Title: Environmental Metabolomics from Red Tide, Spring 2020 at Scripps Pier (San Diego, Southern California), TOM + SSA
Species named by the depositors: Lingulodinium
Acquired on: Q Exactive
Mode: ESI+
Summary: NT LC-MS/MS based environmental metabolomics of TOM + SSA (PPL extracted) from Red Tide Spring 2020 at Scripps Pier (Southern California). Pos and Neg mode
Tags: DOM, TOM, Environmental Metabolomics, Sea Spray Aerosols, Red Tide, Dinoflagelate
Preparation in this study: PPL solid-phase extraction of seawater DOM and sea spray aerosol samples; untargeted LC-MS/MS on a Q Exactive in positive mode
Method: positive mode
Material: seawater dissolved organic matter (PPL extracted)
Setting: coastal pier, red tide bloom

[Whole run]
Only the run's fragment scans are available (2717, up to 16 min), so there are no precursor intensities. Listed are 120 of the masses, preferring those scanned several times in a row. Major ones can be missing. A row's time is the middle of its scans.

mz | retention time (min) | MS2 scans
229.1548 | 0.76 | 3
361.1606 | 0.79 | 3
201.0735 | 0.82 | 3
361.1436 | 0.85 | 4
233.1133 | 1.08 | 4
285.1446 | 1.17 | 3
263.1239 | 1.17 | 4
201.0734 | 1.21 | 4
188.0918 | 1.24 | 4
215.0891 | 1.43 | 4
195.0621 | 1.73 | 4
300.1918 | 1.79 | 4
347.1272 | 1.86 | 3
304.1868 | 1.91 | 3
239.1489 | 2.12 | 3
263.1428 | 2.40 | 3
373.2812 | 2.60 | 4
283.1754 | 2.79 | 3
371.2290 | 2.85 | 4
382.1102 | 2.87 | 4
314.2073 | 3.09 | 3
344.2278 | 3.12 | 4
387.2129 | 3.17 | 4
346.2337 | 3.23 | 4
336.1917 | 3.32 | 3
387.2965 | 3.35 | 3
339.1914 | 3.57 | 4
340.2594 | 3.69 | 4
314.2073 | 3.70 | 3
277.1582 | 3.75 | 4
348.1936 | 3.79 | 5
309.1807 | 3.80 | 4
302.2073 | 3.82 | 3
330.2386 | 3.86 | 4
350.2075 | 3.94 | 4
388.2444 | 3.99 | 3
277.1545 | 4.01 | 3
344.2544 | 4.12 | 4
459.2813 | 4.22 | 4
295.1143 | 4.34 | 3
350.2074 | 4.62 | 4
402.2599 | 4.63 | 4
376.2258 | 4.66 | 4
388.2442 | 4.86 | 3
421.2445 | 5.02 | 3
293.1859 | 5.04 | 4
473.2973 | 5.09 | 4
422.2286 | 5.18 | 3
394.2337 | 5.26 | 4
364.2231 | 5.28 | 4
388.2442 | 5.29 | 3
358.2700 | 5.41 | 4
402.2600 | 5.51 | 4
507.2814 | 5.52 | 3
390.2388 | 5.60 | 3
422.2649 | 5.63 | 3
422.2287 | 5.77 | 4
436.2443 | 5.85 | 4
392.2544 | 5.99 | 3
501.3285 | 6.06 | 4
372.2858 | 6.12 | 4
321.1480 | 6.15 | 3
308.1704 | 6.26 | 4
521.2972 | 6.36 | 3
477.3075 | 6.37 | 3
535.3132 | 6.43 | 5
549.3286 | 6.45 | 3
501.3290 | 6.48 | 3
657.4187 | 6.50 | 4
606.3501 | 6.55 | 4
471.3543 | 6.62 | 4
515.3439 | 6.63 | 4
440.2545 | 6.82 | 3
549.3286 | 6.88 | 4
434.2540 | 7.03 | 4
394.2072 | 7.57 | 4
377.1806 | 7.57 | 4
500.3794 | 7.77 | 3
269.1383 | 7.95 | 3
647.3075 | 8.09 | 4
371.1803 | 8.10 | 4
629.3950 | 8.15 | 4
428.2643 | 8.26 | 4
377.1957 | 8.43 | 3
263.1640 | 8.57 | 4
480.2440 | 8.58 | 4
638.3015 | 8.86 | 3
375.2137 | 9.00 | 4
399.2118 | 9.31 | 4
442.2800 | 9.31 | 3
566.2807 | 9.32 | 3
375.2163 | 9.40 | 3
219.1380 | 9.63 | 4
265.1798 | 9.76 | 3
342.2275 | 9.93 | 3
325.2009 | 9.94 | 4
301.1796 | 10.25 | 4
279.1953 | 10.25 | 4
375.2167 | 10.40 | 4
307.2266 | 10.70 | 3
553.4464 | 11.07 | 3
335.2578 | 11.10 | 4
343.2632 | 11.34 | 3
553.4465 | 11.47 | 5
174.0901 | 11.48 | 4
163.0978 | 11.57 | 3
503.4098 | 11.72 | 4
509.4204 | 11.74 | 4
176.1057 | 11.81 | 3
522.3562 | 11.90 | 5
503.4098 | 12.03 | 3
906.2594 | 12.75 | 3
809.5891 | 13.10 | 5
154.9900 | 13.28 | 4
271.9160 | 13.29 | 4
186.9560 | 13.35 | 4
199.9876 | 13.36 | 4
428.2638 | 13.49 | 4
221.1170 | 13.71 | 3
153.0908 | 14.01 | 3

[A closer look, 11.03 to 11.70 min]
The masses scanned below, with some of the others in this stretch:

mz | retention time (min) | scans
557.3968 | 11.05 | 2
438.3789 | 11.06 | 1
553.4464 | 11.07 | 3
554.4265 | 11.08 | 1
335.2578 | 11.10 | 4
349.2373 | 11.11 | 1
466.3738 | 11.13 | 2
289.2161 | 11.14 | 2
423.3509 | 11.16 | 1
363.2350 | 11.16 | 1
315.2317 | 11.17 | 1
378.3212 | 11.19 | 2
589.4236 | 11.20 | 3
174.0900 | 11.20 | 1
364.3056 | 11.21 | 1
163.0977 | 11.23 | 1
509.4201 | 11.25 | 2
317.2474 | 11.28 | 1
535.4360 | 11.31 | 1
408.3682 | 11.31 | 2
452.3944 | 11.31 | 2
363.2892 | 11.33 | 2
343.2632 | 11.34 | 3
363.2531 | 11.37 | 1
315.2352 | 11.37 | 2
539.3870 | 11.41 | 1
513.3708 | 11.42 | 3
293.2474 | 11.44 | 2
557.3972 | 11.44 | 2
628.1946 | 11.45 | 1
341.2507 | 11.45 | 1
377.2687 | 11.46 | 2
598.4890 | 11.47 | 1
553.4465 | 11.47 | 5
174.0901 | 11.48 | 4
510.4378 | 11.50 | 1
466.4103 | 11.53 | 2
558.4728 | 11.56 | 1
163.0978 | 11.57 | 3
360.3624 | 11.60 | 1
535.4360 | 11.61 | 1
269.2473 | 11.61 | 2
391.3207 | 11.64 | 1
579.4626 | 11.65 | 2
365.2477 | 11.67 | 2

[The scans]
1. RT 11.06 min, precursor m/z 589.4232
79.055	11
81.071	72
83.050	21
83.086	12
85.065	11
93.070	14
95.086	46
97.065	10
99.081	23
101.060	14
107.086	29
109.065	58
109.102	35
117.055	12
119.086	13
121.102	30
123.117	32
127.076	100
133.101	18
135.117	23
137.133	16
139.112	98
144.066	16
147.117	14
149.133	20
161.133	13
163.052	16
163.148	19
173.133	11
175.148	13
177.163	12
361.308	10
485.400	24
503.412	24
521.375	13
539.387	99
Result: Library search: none. Ranked ion formulas (unconfirmed): C32H62O7P+ 0.45. Fragments with one fitting formula: 173.133 C13H17+, 163.148 C12H19+, 161.133 C12H17+, 149.133 C11H17+, 147.117 C11H15+, 144.066 C6H10NO3+, 139.112 C9H15O+, 137.133 C10H17+, 135.117 C10H15+, 133.101 C10H13+, 127.076 C7H11O2+, 123.117 C9H15+, 121.102 C9H13+, 119.086 C9H11+, 117.055 C5H9O3+, 109.102 C8H13+, 109.065 C7H9O+, 107.086 C8H11+, 101.060 C5H9O2+, 99.081 C6H11O+, 95.086 C7H11+, 93.070 C7H9+, 85.065 C5H9O+, 79.055 C6H7+.

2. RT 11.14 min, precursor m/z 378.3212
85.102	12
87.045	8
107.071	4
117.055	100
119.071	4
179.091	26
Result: [M+NH4]+ of C20H40O5; a weak lead is methyl 2-[2-(2-tridecoxyethoxy)ethoxy]acetate, CCCCCCCCCCCCCOCCOCCOCC(=O)OC or something close to it.
Annotated peaks:
- 179.091: C7H15O5+
- 119.071: C5H11O3+
- 117.055: C5H9O3+
- 107.071: C4H11O3+
- 87.045: C4H7O2+
- 85.102: C6H13+

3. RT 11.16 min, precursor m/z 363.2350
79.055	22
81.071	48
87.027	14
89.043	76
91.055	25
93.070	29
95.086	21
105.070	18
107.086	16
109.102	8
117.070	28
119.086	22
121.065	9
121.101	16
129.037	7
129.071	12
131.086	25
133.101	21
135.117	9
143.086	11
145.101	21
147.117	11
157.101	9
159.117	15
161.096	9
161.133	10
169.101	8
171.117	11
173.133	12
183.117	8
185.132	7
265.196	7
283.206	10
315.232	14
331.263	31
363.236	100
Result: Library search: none. Formula: undetermined. Mass differences fit CH4S to 315.232. Fragments with one fitting formula: 173.133 C13H17+, 171.117 C13H15+, 161.133 C12H17+, 159.117 C12H15+, 157.101 C12H13+, 147.117 C11H15+, 145.101 C11H13+, 143.086 C11H11+, 135.117 C10H15+, 133.101 C10H13+, 131.086 C10H11+, 121.101 C9H13+, 121.065 C8H9O+, 119.086 C9H11+, 117.070 C9H9+, 109.102 C8H13+, 107.086 C8H11+, 105.070 C8H9+, 95.086 C7H11+, 93.070 C7H9+, 91.055 C7H7+. Commonly read as 91.055 (benzyl or tropylium), though other structures fit.

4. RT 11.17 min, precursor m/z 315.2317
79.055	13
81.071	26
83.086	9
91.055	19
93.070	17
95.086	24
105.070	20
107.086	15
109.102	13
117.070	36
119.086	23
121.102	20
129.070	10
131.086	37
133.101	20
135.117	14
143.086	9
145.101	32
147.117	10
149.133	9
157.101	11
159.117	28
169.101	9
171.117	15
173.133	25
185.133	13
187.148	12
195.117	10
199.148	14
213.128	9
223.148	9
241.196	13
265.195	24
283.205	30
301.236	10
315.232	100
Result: Composition C21H31O2+; not identified further.
Annotated peaks:
- 315.232: precursor
- 283.205: C20H27O+ (CH4O lost)
- 265.195: C20H25+
- 241.196: C18H25+ (C3H6O2 lost)
- 213.128: C15H17O+
- 199.148: C15H19+
- 187.148: C14H19+
- 185.133: C14H17+
- 173.133: C13H17+
- 171.117: C13H15+
- 169.101: C13H13+
- 159.117: C12H15+
- 157.101: C12H13+
- 149.133: C11H17+
- 147.117: C11H15+
- 145.101: C11H13+
- 143.086: C11H11+
- 135.117: C10H15+
- 133.101: C10H13+
- 131.086: C10H11+
- 129.070: C10H9+
- 121.102: C9H13+
- 119.086: C9H11+
- 117.070: C9H9+
- 109.102: C8H13+
- 107.086: C8H11+
- 105.070: C8H9+
- 95.086: C7H11+
- 93.070: C7H9+
- 91.055: C7H7+
- 83.086: C6H11+
- 81.071: C6H9+
- 79.055: C6H7+

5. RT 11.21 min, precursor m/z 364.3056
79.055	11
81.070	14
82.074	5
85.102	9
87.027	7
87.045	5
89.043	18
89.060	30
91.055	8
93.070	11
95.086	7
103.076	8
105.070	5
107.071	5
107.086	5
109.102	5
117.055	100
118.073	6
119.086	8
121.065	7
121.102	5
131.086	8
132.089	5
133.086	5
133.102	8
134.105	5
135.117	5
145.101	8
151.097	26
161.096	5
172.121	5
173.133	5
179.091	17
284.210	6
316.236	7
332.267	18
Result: Ion C19H42NO5+, likely [M+NH4]+ of C19H38O5; structure open.
Annotated peaks:
- 179.091: C7H15O5+
- 173.133: C13H17+
- 161.096: C11H13O+
- 151.097: C6H15O4+
- 145.101: C11H13+
- 135.117: C10H15+
- 133.102: C10H13+
- 131.086: C10H11+
- 121.102: C9H13+
- 121.065: C8H9O+
- 119.086: C9H11+
- 117.055: C5H9O3+
- 109.102: C8H13+
- 107.086: C8H11+
- 107.071: C4H11O3+
- 105.070: C8H9+
- 103.076: C5H11O2+
- 95.086: C7H11+
- 93.070: C7H9+
- 91.055: C7H7+
- 87.045: C4H7O2+
- 85.102: C6H13+
- 81.070: C6H9+
- 79.055: C6H7+

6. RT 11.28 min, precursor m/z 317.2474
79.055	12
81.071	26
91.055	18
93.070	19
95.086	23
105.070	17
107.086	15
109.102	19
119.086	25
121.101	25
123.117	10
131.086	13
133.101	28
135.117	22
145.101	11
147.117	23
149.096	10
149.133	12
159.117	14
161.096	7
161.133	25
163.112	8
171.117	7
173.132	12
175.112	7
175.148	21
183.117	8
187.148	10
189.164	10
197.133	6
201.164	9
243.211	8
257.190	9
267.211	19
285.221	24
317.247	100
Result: Composition C21H33O2+; not identified further.
Annotated peaks:
- 317.247: precursor
- 285.221: C20H29O+ (CH4O lost)
- 267.211: C20H27+
- 257.190: C18H25O+ (C3H8O lost)
- 243.211: C18H27+ (C3H6O2 lost)
- 201.164: C15H21+
- 189.164: C14H21+
- 187.148: C14H19+
- 175.148: C13H19+
- 175.112: C12H15O+
- 173.132: C13H17+
- 171.117: C13H15+
- 163.112: C11H15O+
- 161.133: C12H17+
- 161.096: C11H13O+
- 159.117: C12H15+
- 149.133: C11H17+
- 149.096: C10H13O+
- 147.117: C11H15+
- 145.101: C11H13+
- 135.117: C10H15+
- 133.101: C10H13+
- 131.086: C10H11+
- 123.117: C9H15+
- 121.101: C9H13+
- 119.086: C9H11+
- 109.102: C8H13+
- 107.086: C8H11+
- 105.070: C8H9+
- 95.086: C7H11+
- 93.070: C7H9+
- 91.055: C7H7+
- 81.071: C6H9+
- 79.055: C6H7+

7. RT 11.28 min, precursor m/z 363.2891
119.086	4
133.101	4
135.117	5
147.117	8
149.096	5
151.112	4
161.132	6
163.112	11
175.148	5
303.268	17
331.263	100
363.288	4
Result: Composition C23H39O3+; not identified further.
Annotated peaks:
- 363.288: precursor
- 331.263: C22H35O2+ (CH4O lost)
- 303.268: C21H35O+ (C2H4O2 lost)
- 175.148: C13H19+
- 163.112: C11H15O+
- 161.132: C12H17+
- 151.112: C10H15O+
- 149.096: C10H13O+
- 147.117: C11H15+
- 135.117: C10H15+
- 133.101: C10H13+
- 119.086: C9H11+

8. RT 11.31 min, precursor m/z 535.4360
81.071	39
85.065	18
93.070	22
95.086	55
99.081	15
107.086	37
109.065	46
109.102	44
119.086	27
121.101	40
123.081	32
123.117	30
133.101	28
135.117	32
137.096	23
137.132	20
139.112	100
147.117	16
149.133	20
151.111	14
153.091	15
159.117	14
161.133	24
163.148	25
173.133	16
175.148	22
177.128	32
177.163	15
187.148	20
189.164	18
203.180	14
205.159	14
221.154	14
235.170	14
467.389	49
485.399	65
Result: Ion formula probably C33H59O5+.
Annotated peaks:
- 485.399: C32H53O3+
- 467.389: C32H51O2+
- 235.170: C15H23O2+
- 221.154: C14H21O2+
- 205.159: C14H21O+
- 203.180: C15H23+
- 189.164: C14H21+
- 187.148: C14H19+
- 177.163: C13H21+
- 177.128: C12H17O+
- 175.148: C13H19+
- 173.133: C13H17+
- 163.148: C12H19+
- 161.133: C12H17+
- 159.117: C12H15+
- 153.091: C9H13O2+
- 151.111: C10H15O+
- 149.133: C11H17+
- 147.117: C11H15+
- 139.112: C9H15O+
- 137.132: C10H17+
- 137.096: C9H13O+
- 135.117: C10H15+
- 133.101: C10H13+
- 123.117: C9H15+
- 123.081: C8H11O+
- 121.101: C9H13+
- 119.086: C9H11+
- 109.102: C8H13+
- 109.065: C7H9O+
- 107.086: C8H11+
- 99.081: C6H11O+
- 95.086: C7H11+
- 93.070: C7H9+
- 85.065: C5H9O+
- 81.071: C6H9+

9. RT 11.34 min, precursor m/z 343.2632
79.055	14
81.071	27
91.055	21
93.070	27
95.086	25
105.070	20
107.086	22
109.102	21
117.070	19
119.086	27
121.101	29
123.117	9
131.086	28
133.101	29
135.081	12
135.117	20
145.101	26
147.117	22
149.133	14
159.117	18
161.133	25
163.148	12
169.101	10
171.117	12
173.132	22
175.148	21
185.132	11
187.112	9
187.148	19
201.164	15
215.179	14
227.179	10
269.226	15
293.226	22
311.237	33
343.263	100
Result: Level 3: related to FA 22:6, with +CH2 (+14.0157 Da). 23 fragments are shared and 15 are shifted. Likely C23H34O2, observed as [M+H]+. Reads as one more CH2 (methylated form or homolog). The scaffold is a hypothesis.
Annotated peaks:
- 343.263: precursor
- 311.237: C22H31O+ (CH4O lost)
- 293.226: C22H29+
- 269.226: C20H29+ (C3H6O2 lost)
- 227.179: C17H23+
- 215.179: C16H23+
- 201.164: C15H21+
- 187.148: C14H19+
- 187.112: C13H15O+
- 185.132: C14H17+
- 175.148: C13H19+
- 173.132: C13H17+
- 171.117: C13H15+
- 169.101: C13H13+
- 163.148: C12H19+
- 161.133: C12H17+
- 159.117: C12H15+
- 149.133: C11H17+
- 147.117: C11H15+
- 145.101: C11H13+
- 135.117: C10H15+
- 133.101: C10H13+
- 131.086: C10H11+
- 123.117: C9H15+
- 121.101: C9H13+
- 119.086: C9H11+
- 117.070: C9H9+
- 109.102: C8H13+
- 107.086: C8H11+
- 105.070: C8H9+
- 95.086: C7H11+
- 93.070: C7H9+
- 91.055: C7H7+
- 81.071: C6H9+
- 79.055: C6H7+

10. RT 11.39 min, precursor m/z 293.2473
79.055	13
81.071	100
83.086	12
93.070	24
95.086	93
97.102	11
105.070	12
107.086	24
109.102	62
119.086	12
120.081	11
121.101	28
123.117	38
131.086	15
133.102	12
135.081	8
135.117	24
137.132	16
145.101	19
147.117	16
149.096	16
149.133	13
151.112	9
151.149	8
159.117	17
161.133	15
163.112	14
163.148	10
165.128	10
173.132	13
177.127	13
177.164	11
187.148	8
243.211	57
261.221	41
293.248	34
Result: Lipid FA 18:3 methyl ester (C19H32O2, [M+H]+), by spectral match. Belongs to fatty acid ester.
Annotated peaks:
- 293.248: precursor
- 261.221: C18H29O+ (CH4O lost)
- 243.211: C18H27+
- 177.164: C13H21+
- 177.127: C12H17O+
- 163.148: C12H19+
- 163.112: C11H15O+
- 161.133: C12H17+
- 159.117: C12H15+
- 151.149: C11H19+
- 151.112: C10H15O+
- 149.133: C11H17+
- 149.096: C10H13O+
- 147.117: C11H15+
- 145.101: C11H13+
- 137.132: C10H17+
- 135.117: C10H15+
- 133.102: C10H13+
- 131.086: C10H11+
- 123.117: C9H15+
- 121.101: C9H13+
- 119.086: C9H11+
- 109.102: C8H13+
- 107.086: C8H11+
- 105.070: C8H9+
- 97.102: C7H13+
- 95.086: C7H11+
- 93.070: C7H9+
- 83.086: C6H11+
- 81.071: C6H9+
- 79.055: C6H7+

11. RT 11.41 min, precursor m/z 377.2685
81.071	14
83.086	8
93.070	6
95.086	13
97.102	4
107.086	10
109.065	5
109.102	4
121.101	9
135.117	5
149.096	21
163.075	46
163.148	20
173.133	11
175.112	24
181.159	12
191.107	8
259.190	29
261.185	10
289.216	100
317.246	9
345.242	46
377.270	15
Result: Composition C23H37O4+; not identified further.
Annotated peaks:
- 377.270: precursor
- 345.242: C22H33O3+ (CH4O lost)
- 289.216: C19H29O2+ (C4H8O2 lost)
- 261.185: C17H25O2+
- 259.190: C14H27O4+
- 191.107: C12H15O2+
- 181.159: C12H21O+
- 175.112: C12H15O+
- 173.133: C13H17+
- 163.148: C12H19+
- 163.075: C10H11O2+
- 149.096: C10H13O+
- 135.117: C10H15+
- 121.101: C9H13+
- 109.102: C8H13+
- 109.065: C7H9O+
- 107.086: C8H11+
- 97.102: C7H13+
- 95.086: C7H11+
- 93.070: C7H9+
- 83.086: C6H11+
- 81.071: C6H9+

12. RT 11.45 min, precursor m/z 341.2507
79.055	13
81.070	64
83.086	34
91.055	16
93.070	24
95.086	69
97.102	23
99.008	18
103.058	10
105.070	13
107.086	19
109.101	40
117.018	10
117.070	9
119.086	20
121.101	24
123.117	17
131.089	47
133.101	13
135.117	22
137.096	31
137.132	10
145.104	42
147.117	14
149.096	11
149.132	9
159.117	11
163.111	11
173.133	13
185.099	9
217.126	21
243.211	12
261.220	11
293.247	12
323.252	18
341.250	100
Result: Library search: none. Ranked ion formulas (unconfirmed): C20H37O2S+ 0.43. Mass differences fit CH4S to 293.247. Fragments with one fitting formula: 137.132 C10H17+, 137.096 C9H13O+, 135.117 C10H15+, 133.101 C10H13+, 123.117 C9H15+, 121.101 C9H13+, 119.086 C9H11+, 117.070 C9H9+, 117.018 C4H5O4+, 109.101 C8H13+, 107.086 C8H11+, 105.070 C8H9+, 97.102 C7H13+, 95.086 C7H11+, 93.070 C7H9+, 91.055 C7H7+, 83.086 C6H11+, 81.070 C6H9+. Commonly read as 91.055 (benzyl or tropylium), though other structures fit.

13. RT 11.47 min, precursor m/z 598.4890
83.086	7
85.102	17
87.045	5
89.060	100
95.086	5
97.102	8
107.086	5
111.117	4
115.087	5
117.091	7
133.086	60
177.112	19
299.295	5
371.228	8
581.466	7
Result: [M+NH4]+ of C31H64O9; a weak lead is CCCCCCCCCCCCCCCOCCOCCOCCOCCOCCOCCOCCOCCO or something close to it. Class: Organooxygen compounds.
Annotated peaks:
- 371.228: C16H35O9+
- 299.295: C19H39O2+
- 117.091: C6H13O2+
- 111.117: C8H15+
- 107.086: C8H11+
- 97.102: C7H13+
- 95.086: C7H11+
- 87.045: C4H7O2+
- 85.102: C6H13+
- 83.086: C6H11+

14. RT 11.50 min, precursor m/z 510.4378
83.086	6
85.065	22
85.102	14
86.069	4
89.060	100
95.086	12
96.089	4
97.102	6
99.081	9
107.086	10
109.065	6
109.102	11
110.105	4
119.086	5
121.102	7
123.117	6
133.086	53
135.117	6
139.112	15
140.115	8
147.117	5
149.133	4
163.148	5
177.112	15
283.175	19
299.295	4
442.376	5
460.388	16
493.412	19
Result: Ion C27H60NO7+, likely [M+NH4]+ of C27H56O7; structure open. Class: Organooxygen compounds.
Structure candidates for C27H56O7 [M+NH4]+, most likely first:
- CCCCCCCCCCCCCCCOCCOCCOCCOCCOCCOCCO (52%)
- not listed (48%)
Annotated peaks:
- 493.412: C27H57O7+ (NH3 lost)
- 283.175: C12H27O7+
- 163.148: C12H19+
- 149.133: C11H17+
- 147.117: C11H15+
- 139.112: C9H15O+
- 135.117: C10H15+
- 123.117: C9H15+
- 121.102: C9H13+
- 119.086: C9H11+
- 109.102: C8H13+
- 109.065: C7H9O+
- 107.086: C8H11+
- 99.081: C6H11O+
- 97.102: C7H13+
- 95.086: C7H11+
- 85.102: C6H13+
- 85.065: C5H9O+
- 83.086: C6H11+

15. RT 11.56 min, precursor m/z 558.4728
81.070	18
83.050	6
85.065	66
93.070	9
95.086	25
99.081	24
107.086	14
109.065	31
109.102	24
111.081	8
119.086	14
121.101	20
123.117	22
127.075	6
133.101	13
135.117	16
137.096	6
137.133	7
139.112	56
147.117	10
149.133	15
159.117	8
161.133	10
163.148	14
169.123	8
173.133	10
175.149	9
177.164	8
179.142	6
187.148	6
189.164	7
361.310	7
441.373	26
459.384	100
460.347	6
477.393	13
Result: Ion formula probably C32H64NO6+. This ion alone may not settle the call.
Annotated peaks:
- 477.393: C30H53O4+
- 459.384: C30H51O3+
- 441.373: C30H49O2+
- 189.164: C14H21+
- 187.148: C14H19+
- 179.142: C12H19O+
- 177.164: C13H21+
- 175.149: C13H19+
- 173.133: C13H17+
- 169.123: C10H17O2+
- 163.148: C12H19+
- 161.133: C12H17+
- 159.117: C12H15+
- 149.133: C11H17+
- 147.117: C11H15+
- 139.112: C9H15O+
- 137.133: C10H17+
- 137.096: C9H13O+
- 135.117: C10H15+
- 133.101: C10H13+
- 127.075: C7H11O2+
- 123.117: C9H15+
- 121.101: C9H13+
- 119.086: C9H11+
- 111.081: C7H11O+
- 109.102: C8H13+
- 109.065: C7H9O+
- 107.086: C8H11+
- 99.081: C6H11O+
- 95.086: C7H11+
- 93.070: C7H9+
- 85.065: C5H9O+
- 83.050: C5H7O+
- 81.070: C6H9+

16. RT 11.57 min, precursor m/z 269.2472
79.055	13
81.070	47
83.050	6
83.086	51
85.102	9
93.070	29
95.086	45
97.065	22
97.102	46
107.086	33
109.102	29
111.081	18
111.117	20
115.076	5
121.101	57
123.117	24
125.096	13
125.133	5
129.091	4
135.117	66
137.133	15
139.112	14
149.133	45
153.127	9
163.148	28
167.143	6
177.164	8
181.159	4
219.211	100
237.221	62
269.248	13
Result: Composition C17H33O2+; not identified further. Class: Fatty Acyls.
Structure candidates for C17H34O3 [M+H-H2O]+, most likely first:
- methyl 7-hydroxyhexadecanoate, CCCCCCCCCC(O)CCCCCC(=O)OC (7%)
- methyl 10-hydroxyhexadecanoate, CCCCCCC(O)CCCCCCCCC(=O)OC (7%)
- methyl 8-hydroxyhexadecanoate, CCCCCCCCC(O)CCCCCCC(=O)OC (6%)
- methyl 6-hydroxyhexadecanoate, CCCCCCCCCCC(O)CCCCC(=O)OC (5%)
- methyl 9-hydroxyhexadecanoate, CCCCCCCC(O)CCCCCCCC(=O)OC (3%)
- not listed (72%)
Annotated peaks:
- 269.248: precursor
- 237.221: C16H29O+ (CH4O lost)
- 219.211: C16H27+
- 181.159: C12H21O+ (C5H12O lost)
- 167.143: C11H19O+
- 153.127: C10H17O+
- 139.112: C9H15O+
- 137.133: C10H17+
- 135.117: C10H15+
- 129.091: C7H13O2+
- 125.133: C9H17+
- 125.096: C8H13O+
- 123.117: C9H15+
- 121.101: C9H13+
- 115.076: C6H11O2+
- 111.117: C8H15+
- 111.081: C7H11O+
- 109.102: C8H13+
- 107.086: C8H11+
- 97.102: C7H13+
- 97.065: C6H9O+
- 95.086: C7H11+
- 93.070: C7H9+
- 85.102: C6H13+
- 83.086: C6H11+
- 83.050: C5H7O+
- 81.070: C6H9+
- 79.055: C6H7+

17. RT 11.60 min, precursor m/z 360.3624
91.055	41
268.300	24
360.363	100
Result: Composition C25H46N+; not identified further. Class: Benzene and substituted derivatives.
Annotated peaks:
- 360.363: precursor
- 268.300: C18H38N+ (C7H8 lost)
- 91.055: C7H7+

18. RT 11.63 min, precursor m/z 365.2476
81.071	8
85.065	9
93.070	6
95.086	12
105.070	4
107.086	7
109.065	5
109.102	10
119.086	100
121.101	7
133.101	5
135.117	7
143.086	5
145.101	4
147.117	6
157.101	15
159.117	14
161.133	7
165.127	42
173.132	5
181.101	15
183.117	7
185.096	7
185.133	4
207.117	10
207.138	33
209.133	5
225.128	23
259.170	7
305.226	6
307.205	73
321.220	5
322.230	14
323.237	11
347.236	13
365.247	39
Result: Composition C25H33O2+; not identified further.
Annotated peaks:
- 365.247: precursor
- 347.236: C25H31O+ (H2O lost)
- 323.237: C23H31O+ (C2H2O lost)
- 322.230: C23H30O+•
- 307.205: C22H27O+ (C3H6O lost)
- 305.226: C23H29+ (C2H4O2 lost)
- 259.170: C17H23O2+
- 225.128: C16H17O+
- 209.133: C16H17+
- 207.138: C13H19O2+
- 207.117: C16H15+
- 185.133: C14H17+
- 185.096: C13H13O+
- 183.117: C14H15+
- 181.101: C14H13+
- 173.132: C13H17+
- 165.127: C11H17O+
- 161.133: C12H17+
- 159.117: C12H15+
- 157.101: C12H13+
- 147.117: C11H15+
- 145.101: C11H13+
- 143.086: C11H11+
- 135.117: C10H15+
- 133.101: C10H13+
- 121.101: C9H13+
- 119.086: C9H11+
- 109.102: C8H13+
- 109.065: C7H9O+
- 107.086: C8H11+
- 105.070: C8H9+
- 95.086: C7H11+
- 93.070: C7H9+
- 85.065: C5H9O+
- 81.071: C6H9+

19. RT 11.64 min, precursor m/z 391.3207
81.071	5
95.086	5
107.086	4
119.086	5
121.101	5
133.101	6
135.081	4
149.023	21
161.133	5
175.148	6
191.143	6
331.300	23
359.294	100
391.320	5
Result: Composition C25H43O3+; not identified further.
Annotated peaks:
- 391.320: precursor
- 359.294: C24H39O2+ (CH4O lost)
- 331.300: C23H39O+ (C2H4O2 lost)
- 191.143: C13H19O+
- 175.148: C13H19+
- 161.133: C12H17+
- 135.081: C9H11O+
- 133.101: C10H13+
- 121.101: C9H13+
- 119.086: C9H11+
- 107.086: C8H11+
- 95.086: C7H11+
- 81.071: C6H9+

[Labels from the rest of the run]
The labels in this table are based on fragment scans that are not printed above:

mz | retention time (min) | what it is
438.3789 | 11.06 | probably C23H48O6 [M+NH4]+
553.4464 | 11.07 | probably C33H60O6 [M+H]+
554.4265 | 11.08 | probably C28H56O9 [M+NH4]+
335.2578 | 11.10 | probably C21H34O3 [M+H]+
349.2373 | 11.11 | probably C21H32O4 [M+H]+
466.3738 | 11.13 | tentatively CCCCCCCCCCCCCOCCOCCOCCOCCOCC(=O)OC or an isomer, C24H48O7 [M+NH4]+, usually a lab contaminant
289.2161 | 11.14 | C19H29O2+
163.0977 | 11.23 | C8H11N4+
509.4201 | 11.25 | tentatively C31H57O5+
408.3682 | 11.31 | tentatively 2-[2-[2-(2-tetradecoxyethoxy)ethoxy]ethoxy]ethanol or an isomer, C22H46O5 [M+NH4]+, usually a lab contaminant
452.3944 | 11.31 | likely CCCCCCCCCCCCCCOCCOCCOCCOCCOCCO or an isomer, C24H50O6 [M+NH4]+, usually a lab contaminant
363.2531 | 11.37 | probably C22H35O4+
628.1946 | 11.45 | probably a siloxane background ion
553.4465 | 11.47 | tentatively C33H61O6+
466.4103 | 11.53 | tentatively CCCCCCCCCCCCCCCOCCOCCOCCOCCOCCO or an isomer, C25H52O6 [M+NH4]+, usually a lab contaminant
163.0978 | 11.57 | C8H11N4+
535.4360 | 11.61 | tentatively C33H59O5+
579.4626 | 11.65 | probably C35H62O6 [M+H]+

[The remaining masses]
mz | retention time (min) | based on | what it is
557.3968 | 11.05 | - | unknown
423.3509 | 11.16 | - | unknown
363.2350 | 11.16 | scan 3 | unknown
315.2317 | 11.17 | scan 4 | C21H31O2+
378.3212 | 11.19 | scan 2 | tentatively methyl 2-[2-(2-tridecoxyethoxy)ethoxy]acetate or an isomer, C20H40O5 [M+NH4]+, usually a lab contaminant
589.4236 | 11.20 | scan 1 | unknown
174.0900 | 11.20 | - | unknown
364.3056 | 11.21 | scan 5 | probably C19H38O5 [M+NH4]+
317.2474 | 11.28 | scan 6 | C21H33O2+
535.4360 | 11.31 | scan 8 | tentatively C33H59O5+
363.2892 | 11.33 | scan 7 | C23H39O3+
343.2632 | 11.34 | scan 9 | probably C23H34O2 [M+H]+
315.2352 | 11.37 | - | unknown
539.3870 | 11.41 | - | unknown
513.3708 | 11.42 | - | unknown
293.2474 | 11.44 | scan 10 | putatively FA 18:3 methyl ester, C19H32O2 [M+H]+
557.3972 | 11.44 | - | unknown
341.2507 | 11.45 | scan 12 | unknown
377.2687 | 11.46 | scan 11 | C23H37O4+
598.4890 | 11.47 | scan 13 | tentatively CCCCCCCCCCCCCCCOCCOCCOCCOCCOCCOCCOCCOCCO or an isomer, C31H64O9 [M+NH4]+, usually a lab contaminant
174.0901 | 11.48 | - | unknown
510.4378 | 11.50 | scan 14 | probably C27H56O7 [M+NH4]+
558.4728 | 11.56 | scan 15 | tentatively C32H64NO6+
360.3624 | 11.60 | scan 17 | C25H46N+
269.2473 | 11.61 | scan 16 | C17H33O2+
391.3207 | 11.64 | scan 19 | C25H43O3+
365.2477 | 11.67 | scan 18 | C25H33O2+